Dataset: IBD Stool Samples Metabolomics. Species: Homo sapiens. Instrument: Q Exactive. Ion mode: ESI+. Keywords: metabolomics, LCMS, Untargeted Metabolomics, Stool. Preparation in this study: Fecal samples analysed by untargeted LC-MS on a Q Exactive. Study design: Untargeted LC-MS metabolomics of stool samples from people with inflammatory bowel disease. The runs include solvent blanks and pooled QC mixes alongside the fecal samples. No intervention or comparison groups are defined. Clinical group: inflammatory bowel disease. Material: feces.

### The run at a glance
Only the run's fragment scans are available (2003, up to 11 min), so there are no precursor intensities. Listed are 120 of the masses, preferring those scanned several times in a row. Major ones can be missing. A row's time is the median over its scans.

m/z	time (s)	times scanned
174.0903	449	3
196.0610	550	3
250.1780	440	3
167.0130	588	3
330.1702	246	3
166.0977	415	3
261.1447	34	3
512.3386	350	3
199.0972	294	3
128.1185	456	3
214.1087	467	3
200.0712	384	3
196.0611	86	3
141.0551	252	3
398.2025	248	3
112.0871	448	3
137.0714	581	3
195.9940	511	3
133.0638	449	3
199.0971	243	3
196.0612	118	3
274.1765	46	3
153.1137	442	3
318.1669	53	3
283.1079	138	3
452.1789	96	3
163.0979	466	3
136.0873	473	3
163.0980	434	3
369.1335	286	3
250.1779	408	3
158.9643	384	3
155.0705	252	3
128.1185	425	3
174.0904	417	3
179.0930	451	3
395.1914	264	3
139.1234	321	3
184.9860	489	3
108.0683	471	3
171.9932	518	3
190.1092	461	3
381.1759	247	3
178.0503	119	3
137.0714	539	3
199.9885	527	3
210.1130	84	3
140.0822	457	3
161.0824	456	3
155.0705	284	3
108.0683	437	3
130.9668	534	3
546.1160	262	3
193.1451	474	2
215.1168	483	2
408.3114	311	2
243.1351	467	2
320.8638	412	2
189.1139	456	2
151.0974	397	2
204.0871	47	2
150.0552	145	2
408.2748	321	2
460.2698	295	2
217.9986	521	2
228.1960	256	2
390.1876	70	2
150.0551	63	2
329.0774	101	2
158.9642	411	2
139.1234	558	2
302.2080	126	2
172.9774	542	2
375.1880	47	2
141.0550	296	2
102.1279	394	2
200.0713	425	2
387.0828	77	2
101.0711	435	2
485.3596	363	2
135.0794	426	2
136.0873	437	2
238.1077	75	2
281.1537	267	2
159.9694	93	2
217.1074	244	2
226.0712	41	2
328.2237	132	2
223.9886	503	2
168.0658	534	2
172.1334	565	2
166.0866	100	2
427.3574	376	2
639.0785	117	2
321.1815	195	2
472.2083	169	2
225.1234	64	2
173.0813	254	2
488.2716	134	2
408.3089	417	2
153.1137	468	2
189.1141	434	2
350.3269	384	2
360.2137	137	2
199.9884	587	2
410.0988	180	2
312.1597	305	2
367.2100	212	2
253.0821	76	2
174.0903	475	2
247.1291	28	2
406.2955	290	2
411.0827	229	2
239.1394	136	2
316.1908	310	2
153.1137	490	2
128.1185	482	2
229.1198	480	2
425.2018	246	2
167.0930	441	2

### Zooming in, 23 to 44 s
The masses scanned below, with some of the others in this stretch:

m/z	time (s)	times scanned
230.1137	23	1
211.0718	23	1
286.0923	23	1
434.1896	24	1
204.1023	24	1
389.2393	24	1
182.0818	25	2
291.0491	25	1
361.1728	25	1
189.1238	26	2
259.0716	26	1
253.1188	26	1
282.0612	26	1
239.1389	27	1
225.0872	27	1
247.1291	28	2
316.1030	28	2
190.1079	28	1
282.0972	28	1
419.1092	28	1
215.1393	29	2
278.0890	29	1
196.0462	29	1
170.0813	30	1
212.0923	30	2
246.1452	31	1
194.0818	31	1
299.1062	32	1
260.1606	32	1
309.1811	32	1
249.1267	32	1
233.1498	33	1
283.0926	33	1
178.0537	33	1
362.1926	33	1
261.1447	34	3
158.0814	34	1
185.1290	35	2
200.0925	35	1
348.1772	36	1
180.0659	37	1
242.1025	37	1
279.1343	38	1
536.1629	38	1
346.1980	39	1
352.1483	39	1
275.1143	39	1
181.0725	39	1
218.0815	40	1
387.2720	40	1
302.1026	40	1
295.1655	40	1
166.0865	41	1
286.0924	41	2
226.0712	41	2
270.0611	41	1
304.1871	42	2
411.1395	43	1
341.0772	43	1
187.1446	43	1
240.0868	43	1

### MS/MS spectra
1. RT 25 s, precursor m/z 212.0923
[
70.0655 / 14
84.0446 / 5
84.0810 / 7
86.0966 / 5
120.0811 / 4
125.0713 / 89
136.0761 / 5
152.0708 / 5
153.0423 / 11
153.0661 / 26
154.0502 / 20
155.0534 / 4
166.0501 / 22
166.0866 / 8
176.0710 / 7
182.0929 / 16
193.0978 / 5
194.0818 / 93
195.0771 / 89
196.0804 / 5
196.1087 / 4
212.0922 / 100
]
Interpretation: Ion formula probably C10H14NO4+.

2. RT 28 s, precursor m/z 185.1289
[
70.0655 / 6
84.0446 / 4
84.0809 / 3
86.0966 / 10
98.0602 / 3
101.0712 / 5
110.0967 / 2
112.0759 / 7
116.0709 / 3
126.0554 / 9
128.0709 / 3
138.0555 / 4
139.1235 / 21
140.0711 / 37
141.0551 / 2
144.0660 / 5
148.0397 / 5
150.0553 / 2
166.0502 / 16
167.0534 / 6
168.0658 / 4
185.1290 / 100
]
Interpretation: Ion formula probably C9H17N2O2+. This ion alone may not settle the call. Confidence 0.86.
Peak formulas, by exact mass:
  185.1290 C9H17N2O2+ precursor
  140.0711 C7H10NO2+ (loss of C2H7N)
  139.1235 C8H15N2+ (loss of CH2O2)
  128.0709 C6H10NO2+ (loss of C3H7N)
  126.0554 C6H8NO2+ (loss of C3H9N)
  116.0709 C5H10NO2+ (loss of C4H7N)
  112.0759 C6H10NO+ (loss of C3H7NO)
  110.0967 C7H12N+ (loss of C2H5NO2)
  101.0712 C4H9N2O+ (loss of C5H8O)
  98.0602 C5H8NO+ (loss of C4H9NO)
  86.0966 C5H12N+ (loss of C4H5NO2)
  84.0809 C5H10N+
  84.0446 C4H6NO+
  70.0655 C4H8N+

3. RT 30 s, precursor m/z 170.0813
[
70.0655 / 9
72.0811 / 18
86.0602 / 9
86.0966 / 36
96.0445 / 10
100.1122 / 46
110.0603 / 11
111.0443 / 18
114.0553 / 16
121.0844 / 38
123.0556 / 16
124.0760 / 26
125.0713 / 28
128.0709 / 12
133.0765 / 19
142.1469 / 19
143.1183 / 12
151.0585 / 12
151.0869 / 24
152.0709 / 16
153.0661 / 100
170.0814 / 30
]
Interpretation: C8H12NO3+; most likely C8H11NO3 as [M+H]+. No structure assigned. Some main peaks are unassigned, so the spectrum may be mixed.

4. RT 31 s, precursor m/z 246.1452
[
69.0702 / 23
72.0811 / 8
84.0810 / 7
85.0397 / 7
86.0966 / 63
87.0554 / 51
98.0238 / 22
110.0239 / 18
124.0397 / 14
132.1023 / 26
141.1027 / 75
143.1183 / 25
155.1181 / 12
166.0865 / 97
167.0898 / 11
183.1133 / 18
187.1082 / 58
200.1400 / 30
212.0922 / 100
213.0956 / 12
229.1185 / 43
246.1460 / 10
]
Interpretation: C10H20N3O4+; most likely C10H19N3O4 as [M+H]+. No structure assigned. Confidence 0.98.
Peak formulas, by exact mass:
  246.1460 C10H20N3O4+ precursor
  229.1185 C10H17N2O4+ (loss of NH3)
  200.1400 C9H18N3O2+ (loss of CH2O2)
  187.1082 C8H15N2O3+ (loss of C2H5NO)
  183.1133 C9H15N2O2+ (loss of CH5NO2)
  166.0865 C9H12NO2+
  155.1181 C8H15N2O+ (loss of C2H5NO3)
  143.1183 C7H15N2O+
  141.1027 C7H13N2O+
  132.1023 C6H14NO2+
  124.0397 C6H6NO2+
  110.0239 C5H4NO2+
  98.0238 C4H4NO2+
  87.0554 C3H7N2O+
  86.0966 C5H12N+
  85.0397 C3H5N2O+
  84.0810 C5H10N+
  72.0811 C4H10N+
  69.0702 C5H9+
Structure candidates for C10H19N3O4 [M+H]+, most likely first:
  0.18 Asparaginyl-Isoleucine, CCC(C)C(NC(=O)C(N)CC(N)=O)C(=O)O
  0.04 Asn-Leu, CC(C)CC(NC(=O)C(N)CC(N)=O)C(=O)O
  0.78 not listed

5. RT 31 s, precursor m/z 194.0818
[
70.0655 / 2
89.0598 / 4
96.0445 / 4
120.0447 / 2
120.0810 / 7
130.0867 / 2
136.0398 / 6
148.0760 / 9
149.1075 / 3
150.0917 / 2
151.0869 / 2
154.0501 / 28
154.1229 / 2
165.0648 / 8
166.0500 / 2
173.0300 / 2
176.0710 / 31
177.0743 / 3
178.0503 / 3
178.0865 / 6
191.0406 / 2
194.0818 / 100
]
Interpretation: Composition C10H12NO3+; not identified further. Confidence 0.99.
Peak formulas, by exact mass:
  194.0818 C10H12NO3+ precursor
  178.0503 C9H8NO3+ (loss of CH4)
  176.0710 C10H10NO2+ (loss of H2O)
  166.0500 C8H8NO3+ (loss of C2H4)
  154.0501 C7H8NO3+ (loss of C3H4)
  150.0917 C9H12NO+ (loss of CO2)
  148.0760 C9H10NO+ (loss of CH2O2)
  136.0398 C7H6NO2+ (loss of C3H6O)
  120.0810 C8H10N+ (loss of C2H2O3)
  120.0447 C7H6NO+ (loss of C3H6O2)
  96.0445 C5H6NO+ (loss of C5H6O2)
  89.0598 C4H9O2+
  70.0655 C4H8N+

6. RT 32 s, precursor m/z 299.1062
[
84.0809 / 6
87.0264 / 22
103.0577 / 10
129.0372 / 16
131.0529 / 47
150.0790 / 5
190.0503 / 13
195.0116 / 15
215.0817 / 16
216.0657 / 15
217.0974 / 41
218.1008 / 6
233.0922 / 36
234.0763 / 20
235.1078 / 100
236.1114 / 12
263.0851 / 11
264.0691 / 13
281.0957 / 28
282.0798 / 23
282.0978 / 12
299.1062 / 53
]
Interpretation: Ion formula probably C13H19N2O4S+. Confidence 0.61.
Peak formulas, by exact mass:
  299.1062 C13H19N2O4S+ precursor
  282.0798 C13H16NO4S+ (loss of NH3)
  281.0957 C13H17N2O3S+ (loss of H2O)
  264.0691 C13H14NO3S+ (loss of H2O + NH3)
  263.0851 C13H15N2O2S+ (loss of 2 H2O)
  235.1078 C12H15N2O3+ (loss of CH4OS)
  234.0763 C12H12NO4+
  233.0922 C12H13N2O3+
  217.0974 C12H13N2O2+
  216.0657 C12H10NO3+
  215.0817 C12H11N2O2+
  195.0116 C9H7O3S+
  190.0503 C10H8NO3+
  131.0529 C6H11OS+
  129.0372 C6H9OS+
  103.0577 C5H11S+
  87.0264 C4H7S+
  84.0809 C5H10N+
Structure candidates for C13H18N2O4S [M+H]+, most likely first:
  0.07 CS(=O)CCNC(=O)NCCc1cccc(C(=O)O)c1
  0.04 CS(=O)CCNC(=O)NCCc1ccc(C(=O)O)cc1
  0.89 not listed

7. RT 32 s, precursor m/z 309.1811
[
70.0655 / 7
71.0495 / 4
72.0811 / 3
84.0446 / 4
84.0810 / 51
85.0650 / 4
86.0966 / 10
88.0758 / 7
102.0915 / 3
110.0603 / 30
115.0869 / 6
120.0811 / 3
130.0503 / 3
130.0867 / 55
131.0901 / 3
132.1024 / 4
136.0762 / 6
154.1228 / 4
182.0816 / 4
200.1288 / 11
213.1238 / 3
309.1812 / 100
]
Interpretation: Ion formula probably C16H25N2O4+. Confidence 0.81.
Peak formulas, by exact mass:
  309.1812 C16H25N2O4+ precursor
  213.1238 C10H17N2O3+ (loss of C6H8O)
  200.1288 C10H18NO3+
  182.0816 C9H12NO3+
  154.1228 C9H16NO+
  136.0762 C8H10NO+
  132.1024 C6H14NO2+
  130.0867 C6H12NO2+
  130.0503 C5H8NO3+
  120.0811 C8H10N+
  115.0869 C5H11N2O+
  110.0603 C6H8NO+
  102.0915 C5H12NO+
  88.0758 C4H10NO+
  86.0966 C5H12N+
  85.0650 C5H9O+
  84.0810 C5H10N+
  84.0446 C4H6NO+
  72.0811 C4H10N+
  71.0495 C4H7O+
  70.0655 C4H8N+

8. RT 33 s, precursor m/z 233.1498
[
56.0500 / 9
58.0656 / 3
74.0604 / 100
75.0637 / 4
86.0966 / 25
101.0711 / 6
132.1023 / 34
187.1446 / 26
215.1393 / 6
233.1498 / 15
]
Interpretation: C10H21N2O4+; most likely C10H20N2O4 as [M+H]+. No structure assigned. Confidence 0.99. Likely class: Carboxylic acids and derivatives.
Peak formulas, by exact mass:
  233.1498 C10H21N2O4+ precursor
  215.1393 C10H19N2O3+ (loss of H2O)
  187.1446 C9H19N2O2+ (loss of CH2O2)
  132.1023 C6H14NO2+
  101.0711 C4H9N2O+
  86.0966 C5H12N+
  74.0604 C3H8NO+
  56.0500 C3H6N+

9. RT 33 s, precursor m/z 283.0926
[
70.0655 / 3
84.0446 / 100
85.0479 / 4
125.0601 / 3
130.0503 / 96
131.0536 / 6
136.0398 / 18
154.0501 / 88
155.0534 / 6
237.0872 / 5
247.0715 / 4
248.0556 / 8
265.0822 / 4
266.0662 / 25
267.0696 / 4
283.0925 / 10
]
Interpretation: C12H15N2O6+; most likely C12H14N2O6 as [M+H]+. No structure assigned. Confidence 1.00. Likely class: Carboxylic acids and derivatives.
Peak formulas, by exact mass:
  283.0925 C12H15N2O6+ precursor
  266.0662 C12H12NO6+ (loss of NH3)
  248.0556 C12H10NO5+ (loss of H2O + NH3)
  247.0715 C12H11N2O4+ (loss of 2 H2O)
  237.0872 C11H13N2O4+ (loss of CH2O2)
  154.0501 C7H8NO3+
  136.0398 C7H6NO2+
  130.0503 C5H8NO3+
  84.0446 C4H6NO+
Structure candidates for C12H14N2O6 [M+H]+, most likely first:
  0.06 NC(CCC(=O)Nc1ccc(O)c(C(=O)O)c1)C(=O)O
  0.04 NC(CCC(=O)Nc1cc(C(=O)O)ccc1O)C(=O)O (in silico)
  0.90 not listed

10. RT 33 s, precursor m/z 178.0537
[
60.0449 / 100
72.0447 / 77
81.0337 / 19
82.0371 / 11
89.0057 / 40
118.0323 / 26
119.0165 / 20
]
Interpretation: Tentatively 3-(acetamidomethylsulfanyl)propanoic acid, CC(=O)NCSCCC(=O)O (C6H11NO3S, [M+H]+). A better scan would help confirm this. Confidence 0.56.
Peak formulas, by exact mass:
  119.0165 C4H7O2S+ (loss of C2H5NO)
  118.0323 C4H8NOS+ (loss of C2H4O2)
  89.0057 C3H5OS+ (loss of C3H7NO2)
  81.0337 C5H5O+
  72.0447 C3H6NO+
  60.0449 C2H6NO+
Structure candidates for C6H11NO3S [M+H]+, most likely first:
  0.56 3-(acetamidomethylsulfanyl)propanoic acid, CC(=O)NCSCCC(=O)O
  0.44 not listed

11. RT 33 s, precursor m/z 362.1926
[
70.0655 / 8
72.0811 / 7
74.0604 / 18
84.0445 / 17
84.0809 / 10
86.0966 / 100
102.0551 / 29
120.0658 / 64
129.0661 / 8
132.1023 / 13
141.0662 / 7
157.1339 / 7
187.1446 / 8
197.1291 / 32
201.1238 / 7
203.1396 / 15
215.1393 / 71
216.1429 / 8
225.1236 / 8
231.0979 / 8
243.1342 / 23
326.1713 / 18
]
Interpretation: C15H28N3O7+; most likely C15H27N3O7 as [M+H]+. No structure assigned. Confidence 0.97.
Peak formulas, by exact mass:
  326.1713 C15H24N3O5+ (loss of 2 H2O)
  243.1342 C11H19N2O4+
  231.0979 C9H15N2O5+
  225.1236 C11H17N2O3+
  215.1393 C10H19N2O3+
  203.1396 C9H19N2O3+
  201.1238 C9H17N2O3+
  197.1291 C10H17N2O2+
  187.1446 C9H19N2O2+
  157.1339 C8H17N2O+
  141.0662 C6H9N2O2+
  132.1023 C6H14NO2+
  129.0661 C5H9N2O2+
  120.0658 C4H10NO3+
  102.0551 C4H8NO2+
  86.0966 C5H12N+
  84.0809 C5H10N+
  84.0445 C4H6NO+
  74.0604 C3H8NO+
  72.0811 C4H10N+
  70.0655 C4H8N+
Structure candidates for C15H27N3O7 [M+H]+, most likely first:
  0.09 Leu-Glu-Thr, CC(C)CC(N)C(=O)NC(CCC(=O)O)C(=O)NC(C(=O)O)C(C)O
  0.05 Ile-Glu-Thr, CCC(C)C(N)C(=O)NC(CCC(=O)O)C(=O)NC(C(=O)O)C(C)O
  0.04 Leu-Thr-Glu, CC(C)CC(N)C(=O)NC(C(=O)NC(CCC(=O)O)C(=O)O)C(C)O
  0.82 not listed

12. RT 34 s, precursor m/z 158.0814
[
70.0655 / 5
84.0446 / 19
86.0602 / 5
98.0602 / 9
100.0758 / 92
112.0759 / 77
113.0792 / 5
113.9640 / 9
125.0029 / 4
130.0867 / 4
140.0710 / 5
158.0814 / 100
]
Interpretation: C7H12NO3+; most likely C7H11NO3 as [M+H]+. No structure assigned. Confidence 0.86.
Peak formulas, by exact mass:
  158.0814 C7H12NO3+ precursor
  140.0710 C7H10NO2+ (loss of H2O)
  130.0867 C6H12NO2+ (loss of CO)
  112.0759 C6H10NO+ (loss of CH2O2)
  100.0758 C5H10NO+ (loss of C2H2O2)
  98.0602 C5H8NO+ (loss of C2H4O2)
  86.0602 C4H8NO+ (loss of C3H4O2)
  84.0446 C4H6NO+ (loss of C3H6O2)
  70.0655 C4H8N+ (loss of C3H4O3)
Structure candidates for C7H11NO3 [M+H]+, most likely first:
  0.16 1-ethyl-5-oxopyrrolidine-2-carboxylic acid, CCN1C(=O)CCC1C(=O)O
  0.03 N-acetylproline, CC(=O)N1CCCC1C(=O)O
  0.81 not listed

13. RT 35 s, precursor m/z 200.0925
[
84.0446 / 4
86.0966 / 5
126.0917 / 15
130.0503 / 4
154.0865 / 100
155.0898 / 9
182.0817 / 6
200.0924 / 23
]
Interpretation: Composition C9H14NO4+; not identified further. Confidence 1.00. Likely class: Carboxylic acids and derivatives.
Peak formulas, by exact mass:
  200.0924 C9H14NO4+ precursor
  182.0817 C9H12NO3+ (loss of H2O)
  154.0865 C8H12NO2+ (loss of CH2O2)
  130.0503 C5H8NO3+ (loss of C4H6O)
  126.0917 C7H12NO+ (loss of C2H2O3)
  86.0966 C5H12N+
  84.0446 C4H6NO+

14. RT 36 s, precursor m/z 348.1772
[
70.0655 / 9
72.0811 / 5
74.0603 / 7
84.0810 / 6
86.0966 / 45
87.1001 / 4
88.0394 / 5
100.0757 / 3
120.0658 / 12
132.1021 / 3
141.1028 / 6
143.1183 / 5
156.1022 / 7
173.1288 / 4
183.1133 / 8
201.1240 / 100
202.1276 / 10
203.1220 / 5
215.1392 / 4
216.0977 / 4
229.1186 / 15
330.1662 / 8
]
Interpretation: C14H26N3O7+; most likely C14H25N3O7 as [M+H]+. No structure assigned. Confidence 0.99. Likely class: Polypeptides.
Peak formulas, by exact mass:
  330.1662 C14H24N3O6+ (loss of H2O)
  229.1186 C10H17N2O4+
  216.0977 C8H14N3O4+
  201.1240 C9H17N2O3+
  183.1133 C9H15N2O2+
  156.1022 C8H14NO2+
  143.1183 C7H15N2O+
  141.1028 C7H13N2O+
  120.0658 C4H10NO3+
  88.0394 C3H6NO2+
  86.0966 C5H12N+
  84.0810 C5H10N+
  74.0603 C3H8NO+
  72.0811 C4H10N+
  70.0655 C4H8N+
Structure candidates for C14H25N3O7 [M+H]+, most likely first:
  0.13 Asp-Leu-Thr, CC(C)CC(NC(=O)C(N)CC(=O)O)C(=O)NC(C(=O)O)C(C)O
  0.07 Asp-Ile-Thr, CCC(C)C(NC(=O)C(N)CC(=O)O)C(=O)NC(C(=O)O)C(C)O
  0.80 not listed

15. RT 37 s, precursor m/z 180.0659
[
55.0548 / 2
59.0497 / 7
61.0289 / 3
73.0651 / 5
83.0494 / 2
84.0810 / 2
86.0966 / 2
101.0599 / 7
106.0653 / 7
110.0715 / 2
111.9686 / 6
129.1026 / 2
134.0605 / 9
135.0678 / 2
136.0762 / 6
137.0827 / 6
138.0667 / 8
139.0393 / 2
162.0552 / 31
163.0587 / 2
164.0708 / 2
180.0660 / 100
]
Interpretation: Composition C9H10NO3+; not identified further. Possibly formed in the source. Confidence 0.99.
Peak formulas, by exact mass:
  180.0660 C9H10NO3+ precursor
  162.0552 C9H8NO2+ (loss of H2O)
  139.0393 C7H7O3+ (loss of C2H3N)
  136.0762 C8H10NO+ (loss of CO2)
  134.0605 C8H8NO+ (loss of CH2O2)
  106.0653 C7H8N+ (loss of C2H2O3)
  83.0494 C5H7O+ (loss of C4H3NO2)
  61.0289 C2H5O2+
  59.0497 C3H7O+
  55.0548 C4H7+

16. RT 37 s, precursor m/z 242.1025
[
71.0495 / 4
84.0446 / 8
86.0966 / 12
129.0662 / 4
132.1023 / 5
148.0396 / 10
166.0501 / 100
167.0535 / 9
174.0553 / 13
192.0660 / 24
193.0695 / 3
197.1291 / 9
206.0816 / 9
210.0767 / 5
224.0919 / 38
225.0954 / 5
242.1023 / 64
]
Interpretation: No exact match. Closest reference: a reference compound, CC(Nc1cc(C(=O)O)ccc1O)C(O)O ([M+H]+ 228.0866), shifted by +14.0157 (+CH2). Likely C11H15NO5, observed as [M+H]+. Treat the relationship as a lead only.
Peak formulas, by exact mass:
  242.1023 C11H16NO5+ precursor
  224.0919 C11H14NO4+ (loss of H2O)
  210.0767 C10H12NO4+ (loss of CH4O)
  206.0816 C11H12NO3+ (loss of 2 H2O)
  192.0660 C10H10NO3+
  174.0553 C10H8NO2+
  166.0501 C8H8NO3+ (loss of C3H8O2)
  148.0396 C8H6NO2+

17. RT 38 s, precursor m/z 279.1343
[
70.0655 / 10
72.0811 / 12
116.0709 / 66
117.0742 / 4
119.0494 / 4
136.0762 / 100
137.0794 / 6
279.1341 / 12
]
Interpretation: Putatively tyrosyl-proline (C14H18N2O4, [M+H]+): NC(Cc1ccc(O)cc1)C(=O)N1CCCC1C(=O)O. Compound class: Organic acids and derivatives / Carboxylic acids and derivatives.
Peak formulas, by exact mass:
  279.1341 C14H19N2O4+ precursor
  136.0762 C8H10NO+ tyrosine immonium
  119.0494 C8H7O+
  116.0709 C5H10NO2+
  72.0811 C4H10N+
  70.0655 C4H8N+ pyrrolinium (proline/pyrrolidine immonium)

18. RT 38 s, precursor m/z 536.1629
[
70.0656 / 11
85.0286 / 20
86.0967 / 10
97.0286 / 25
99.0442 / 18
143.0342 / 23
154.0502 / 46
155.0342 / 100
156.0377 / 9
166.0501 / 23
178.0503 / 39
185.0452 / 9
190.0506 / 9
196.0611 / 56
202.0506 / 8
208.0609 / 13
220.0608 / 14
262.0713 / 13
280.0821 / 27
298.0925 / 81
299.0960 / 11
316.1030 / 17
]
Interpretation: Small ions: 155.0342 C7H7O4+, 154.0502 C7H8NO3+, 143.0342 C6H7O4+, 99.0442 C5H7O2+, 97.0286 C5H5O2+, 86.0967 C5H12N+, 85.0286 C4H5O2+, 70.0656 C4H8N+. No confident formula. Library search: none.

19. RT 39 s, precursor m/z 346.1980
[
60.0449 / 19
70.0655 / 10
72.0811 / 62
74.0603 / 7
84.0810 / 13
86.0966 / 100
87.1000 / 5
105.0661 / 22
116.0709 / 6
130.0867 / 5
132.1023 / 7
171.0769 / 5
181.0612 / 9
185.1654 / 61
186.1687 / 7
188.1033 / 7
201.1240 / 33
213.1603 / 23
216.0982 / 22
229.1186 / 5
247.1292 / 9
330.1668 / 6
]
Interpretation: C15H28N3O6+; most likely C15H27N3O6 as [M+H]+. No structure assigned. Confidence 0.98. Likely class: Polypeptides.
Peak formulas, by exact mass:
  330.1668 C14H24N3O6+ (loss of CH4)
  247.1292 C10H19N2O5+ (loss of C5H9NO)
  229.1186 C10H17N2O4+
  216.0982 C8H14N3O4+
  213.1603 C11H21N2O2+
  201.1240 C9H17N2O3+
  188.1033 C7H14N3O3+
  185.1654 C10H21N2O+
  181.0612 C8H9N2O3+
  171.0769 C7H11N2O3+
  132.1023 C6H14NO2+
  130.0867 C6H12NO2+
  116.0709 C5H10NO2+
  105.0661 C3H9N2O2+
  86.0966 C5H12N+
  84.0810 C5H10N+
  74.0603 C3H8NO+
  72.0811 C4H10N+
  70.0655 C4H8N+
  60.0449 C2H6NO+
Structure candidates for C15H27N3O6 [M+H]+, most likely first:
  0.11 Val-Leu-Asp, CC(C)CC(NC(=O)C(N)C(C)C)C(=O)NC(CC(=O)O)C(=O)O
  0.05 Val-Ile-Asp, CCC(C)C(NC(=O)C(N)C(C)C)C(=O)NC(CC(=O)O)C(=O)O
  0.03 Leu-Val-Asp, CC(C)CC(N)C(=O)NC(C(=O)NC(CC(=O)O)C(=O)O)C(C)C
  0.81 not listed

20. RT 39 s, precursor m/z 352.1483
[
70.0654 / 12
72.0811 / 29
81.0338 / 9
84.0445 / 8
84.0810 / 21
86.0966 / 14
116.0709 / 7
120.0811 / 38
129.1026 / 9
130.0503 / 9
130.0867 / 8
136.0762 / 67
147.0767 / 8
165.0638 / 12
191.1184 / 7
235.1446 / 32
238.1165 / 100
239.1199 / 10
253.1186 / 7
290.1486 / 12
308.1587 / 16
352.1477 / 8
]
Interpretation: C14H23N3NaO6+; most likely C14H23N3O6 as [M+Na]+. No structure assigned. Confidence 0.80.
Peak formulas, by exact mass:
  352.1477 C14H23N3NaO6+ precursor
  308.1587 C13H23N3NaO4+ (loss of CO2)
  290.1486 C13H21N3NaO3+ (loss of CH2O3)
  253.1186 C12H17N2O4+ (loss of C2H6NNaO2)
  238.1165 C9H17N3NaO3+
  235.1446 C13H19N2O2+
  191.1184 C11H15N2O+
  165.0638 C6H10N2NaO2+
  147.0767 C5H11N2O3+
  136.0762 C8H10NO+
  130.0867 C6H12NO2+
  130.0503 C5H8NO3+
  129.1026 C6H13N2O+
  120.0811 C8H10N+
  116.0709 C5H10NO2+
  86.0966 C5H12N+
  84.0810 C5H10N+
  84.0445 C4H6NO+
  81.0338 C5H5O+
  72.0811 C4H10N+
  70.0654 C4H8N+

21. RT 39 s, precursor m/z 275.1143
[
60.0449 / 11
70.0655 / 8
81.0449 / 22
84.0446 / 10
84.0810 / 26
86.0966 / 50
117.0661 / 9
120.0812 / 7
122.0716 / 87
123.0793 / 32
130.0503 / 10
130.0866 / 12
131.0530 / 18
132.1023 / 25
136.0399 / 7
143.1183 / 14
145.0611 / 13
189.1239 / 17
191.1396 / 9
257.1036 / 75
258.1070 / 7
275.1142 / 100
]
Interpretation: C13H15N4O3+; most likely C13H14N4O3 as [M+H]+. No structure assigned. Confidence 0.74.
Peak formulas, by exact mass:
  275.1142 C13H15N4O3+ precursor
  257.1036 C13H13N4O2+ (loss of H2O)
  145.0611 C5H9N2O3+
  136.0399 C7H6NO2+
  130.0503 C5H8NO3+
  123.0793 C6H9N3+•
  122.0716 C6H8N3+
  120.0812 C8H10N+
  117.0661 C4H9N2O2+
  84.0810 C5H10N+
  84.0446 C4H6NO+
  81.0449 C4H5N2+
  70.0655 C4H8N+
  60.0449 C2H6NO+
Structure candidates for C13H14N4O3 [M+H]+, most likely first:
  0.10 Cc1ncc(CNc2cc(C(=O)O)ccc2O)c(N)n1 (in silico)
  0.90 not listed

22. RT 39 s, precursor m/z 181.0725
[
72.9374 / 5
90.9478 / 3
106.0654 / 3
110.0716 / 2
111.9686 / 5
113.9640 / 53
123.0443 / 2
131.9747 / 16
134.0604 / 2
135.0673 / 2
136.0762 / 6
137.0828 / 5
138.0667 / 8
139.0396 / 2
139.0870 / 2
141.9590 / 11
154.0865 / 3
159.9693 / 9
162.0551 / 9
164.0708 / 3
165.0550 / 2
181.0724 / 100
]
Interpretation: Composition C7H9N4O2+; not identified further.

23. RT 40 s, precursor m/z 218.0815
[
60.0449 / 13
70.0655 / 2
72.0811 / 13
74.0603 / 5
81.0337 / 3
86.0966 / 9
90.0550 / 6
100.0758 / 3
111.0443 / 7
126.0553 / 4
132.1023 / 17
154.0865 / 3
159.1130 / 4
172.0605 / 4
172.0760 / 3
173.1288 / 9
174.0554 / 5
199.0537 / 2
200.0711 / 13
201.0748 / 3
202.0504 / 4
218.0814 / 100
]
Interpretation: Ion formula probably C12H12NO3+.

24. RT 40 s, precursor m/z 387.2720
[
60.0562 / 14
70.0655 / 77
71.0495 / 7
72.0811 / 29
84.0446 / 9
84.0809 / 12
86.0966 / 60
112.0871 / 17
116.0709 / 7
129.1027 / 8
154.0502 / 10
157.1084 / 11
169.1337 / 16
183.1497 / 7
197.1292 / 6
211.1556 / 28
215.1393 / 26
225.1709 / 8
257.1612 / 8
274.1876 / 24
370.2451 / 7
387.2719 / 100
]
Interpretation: C17H35N6O4+; most likely C17H34N6O4 as [M+H]+. No structure assigned. Confidence 0.96. Likely class: Polypeptides.
Peak formulas, by exact mass:
  387.2719 C17H35N6O4+ precursor
  370.2451 C17H32N5O4+ (loss of NH3)
  274.1876 C11H24N5O3+
  257.1612 C11H21N4O3+
  225.1709 C11H21N4O+
  215.1393 C10H19N2O3+
  211.1556 C10H19N4O+
  197.1292 C10H17N2O2+
  183.1497 C10H19N2O+
  169.1337 C9H17N2O+
  157.1084 C6H13N4O+
  154.0502 C7H8NO3+
  129.1027 C6H13N2O+
  116.0709 C5H10NO2+
  112.0871 C5H10N3+
  86.0966 C5H12N+
  84.0809 C5H10N+
  84.0446 C4H6NO+
  72.0811 C4H10N+
  71.0495 C4H7O+
  70.0655 C4H8N+
Structure candidates for C17H34N6O4 [M+H]+, most likely first:
  0.17 Arg-Val-Ile, CCC(C)C(NC(=O)C(NC(=O)C(N)CCCN=C(N)N)C(C)C)C(=O)O
  0.09 Arg-Val-Leu, CC(C)CC(NC(=O)C(NC(=O)C(N)CCCN=C(N)N)C(C)C)C(=O)O
  0.74 not listed

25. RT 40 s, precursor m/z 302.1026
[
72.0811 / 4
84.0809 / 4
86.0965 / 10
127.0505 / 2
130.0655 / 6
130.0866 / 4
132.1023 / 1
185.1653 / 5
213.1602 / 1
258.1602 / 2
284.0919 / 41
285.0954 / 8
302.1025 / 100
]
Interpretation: Ion formula probably C16H16NO5+. Confidence 0.79.
Peak formulas, by exact mass:
  302.1025 C16H16NO5+ precursor
  284.0919 C16H14NO4+ (loss of H2O)
  130.0655 C9H8N+
  84.0809 C5H10N+
  72.0811 C4H10N+

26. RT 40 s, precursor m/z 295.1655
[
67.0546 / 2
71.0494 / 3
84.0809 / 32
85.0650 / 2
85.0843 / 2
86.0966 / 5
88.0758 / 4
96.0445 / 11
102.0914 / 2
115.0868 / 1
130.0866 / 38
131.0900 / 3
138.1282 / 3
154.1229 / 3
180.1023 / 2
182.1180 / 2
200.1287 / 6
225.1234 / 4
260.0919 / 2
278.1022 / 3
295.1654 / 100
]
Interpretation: Composition C15H23N2O4+; not identified further. Confidence 0.92.
Peak formulas, by exact mass:
  295.1654 C15H23N2O4+ precursor
  225.1234 C11H17N2O3+ (loss of C4H6O)
  200.1287 C10H18NO3+ (loss of C5H5NO)
  182.1180 C10H16NO2+
  180.1023 C10H14NO2+
  154.1229 C9H16NO+
  138.1282 C9H16N+
  130.0866 C6H12NO2+
  102.0914 C5H12NO+
  96.0445 C5H6NO+
  88.0758 C4H10NO+
  86.0966 C5H12N+
  85.0650 C5H9O+
  84.0809 C5H10N+
  71.0494 C4H7O+

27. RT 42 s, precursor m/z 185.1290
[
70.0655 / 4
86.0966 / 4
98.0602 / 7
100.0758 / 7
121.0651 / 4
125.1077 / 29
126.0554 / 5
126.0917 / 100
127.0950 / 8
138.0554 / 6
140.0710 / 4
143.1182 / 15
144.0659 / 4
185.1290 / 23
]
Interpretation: C9H17N2O2+; most likely C9H16N2O2 as [M+H]+. No structure assigned. Confidence 0.86.
Peak formulas, by exact mass:
  185.1290 C9H17N2O2+ precursor
  143.1182 C7H15N2O+ (loss of C2H2O)
  126.0917 C7H12NO+ (loss of C2H5NO)
  126.0554 C6H8NO2+ (loss of C3H9N)
  125.1077 C7H13N2+ (loss of C2H4O2)
  121.0651 C8H9O+
  100.0758 C5H10NO+ (loss of C4H7NO)
  98.0602 C5H8NO+ (loss of C4H9NO)
  70.0655 C4H8N+
Structure candidates for C9H16N2O2 [M+H]+, most likely first:
  0.44 N-[3-(2-oxopyrrolidin-1-yl)propyl]acetamide, CC(=O)NCCCN1CCCC1=O
  0.56 not listed

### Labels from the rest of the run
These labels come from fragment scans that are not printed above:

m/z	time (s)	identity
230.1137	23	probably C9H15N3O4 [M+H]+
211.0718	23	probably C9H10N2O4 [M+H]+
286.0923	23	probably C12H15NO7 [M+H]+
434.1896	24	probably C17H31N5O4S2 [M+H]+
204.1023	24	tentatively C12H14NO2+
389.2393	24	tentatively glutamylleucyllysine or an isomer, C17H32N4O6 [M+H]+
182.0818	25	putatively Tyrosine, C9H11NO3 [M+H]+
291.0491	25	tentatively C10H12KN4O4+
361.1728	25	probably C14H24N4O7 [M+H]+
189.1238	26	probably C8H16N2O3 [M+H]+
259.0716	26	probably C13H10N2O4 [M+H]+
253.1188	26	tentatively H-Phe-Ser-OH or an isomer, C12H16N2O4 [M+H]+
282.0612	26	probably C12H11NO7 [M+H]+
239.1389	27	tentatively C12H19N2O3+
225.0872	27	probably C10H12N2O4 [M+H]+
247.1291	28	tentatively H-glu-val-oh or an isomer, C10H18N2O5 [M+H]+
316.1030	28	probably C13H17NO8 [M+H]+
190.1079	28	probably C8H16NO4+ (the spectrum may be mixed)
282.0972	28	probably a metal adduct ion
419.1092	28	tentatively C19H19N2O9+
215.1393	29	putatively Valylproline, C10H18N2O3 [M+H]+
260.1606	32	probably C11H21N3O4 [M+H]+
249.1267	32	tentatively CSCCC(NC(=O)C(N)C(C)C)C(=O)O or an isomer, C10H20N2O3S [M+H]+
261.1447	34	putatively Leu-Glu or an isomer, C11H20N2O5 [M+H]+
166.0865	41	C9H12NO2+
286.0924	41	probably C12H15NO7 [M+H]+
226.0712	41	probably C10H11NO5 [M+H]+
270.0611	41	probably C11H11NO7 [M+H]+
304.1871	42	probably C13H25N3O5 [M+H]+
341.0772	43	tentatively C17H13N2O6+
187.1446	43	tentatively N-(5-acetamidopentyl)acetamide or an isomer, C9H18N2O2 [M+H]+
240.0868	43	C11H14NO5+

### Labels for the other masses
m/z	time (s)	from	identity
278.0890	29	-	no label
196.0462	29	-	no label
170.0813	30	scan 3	probably C8H11NO3 [M+H]+ (the spectrum may be mixed)
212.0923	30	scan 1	tentatively C10H14NO4+
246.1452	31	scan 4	probably C10H19N3O4 [M+H]+
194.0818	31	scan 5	C10H12NO3+
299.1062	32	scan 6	tentatively C13H19N2O4S+
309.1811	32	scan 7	tentatively C16H25N2O4+
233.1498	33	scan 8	probably C10H20N2O4 [M+H]+
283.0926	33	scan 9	probably C12H14N2O6 [M+H]+
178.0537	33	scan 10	tentatively 3-(acetamidomethylsulfanyl)propanoic acid, C6H11NO3S [M+H]+
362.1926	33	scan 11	probably C15H27N3O7 [M+H]+
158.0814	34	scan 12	probably C7H11NO3 [M+H]+
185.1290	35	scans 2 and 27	probably C9H16N2O2 [M+H]+
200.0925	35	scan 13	C9H14NO4+
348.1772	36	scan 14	probably C14H25N3O7 [M+H]+
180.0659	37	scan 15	C9H10NO3+
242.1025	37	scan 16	probably C11H15NO5 [M+H]+
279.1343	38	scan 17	putatively tyrosyl-proline, C14H18N2O4 [M+H]+
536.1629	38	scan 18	no label
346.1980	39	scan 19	probably C15H27N3O6 [M+H]+
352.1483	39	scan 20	probably C14H23N3O6 [M+Na]+
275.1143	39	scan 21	probably C13H14N4O3 [M+H]+
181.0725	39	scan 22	probably C7H9N4O2+
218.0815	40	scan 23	tentatively C12H12NO3+
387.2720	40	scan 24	probably C17H34N6O4 [M+H]+
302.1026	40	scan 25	tentatively C16H16NO5+
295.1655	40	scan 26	C15H23N2O4+
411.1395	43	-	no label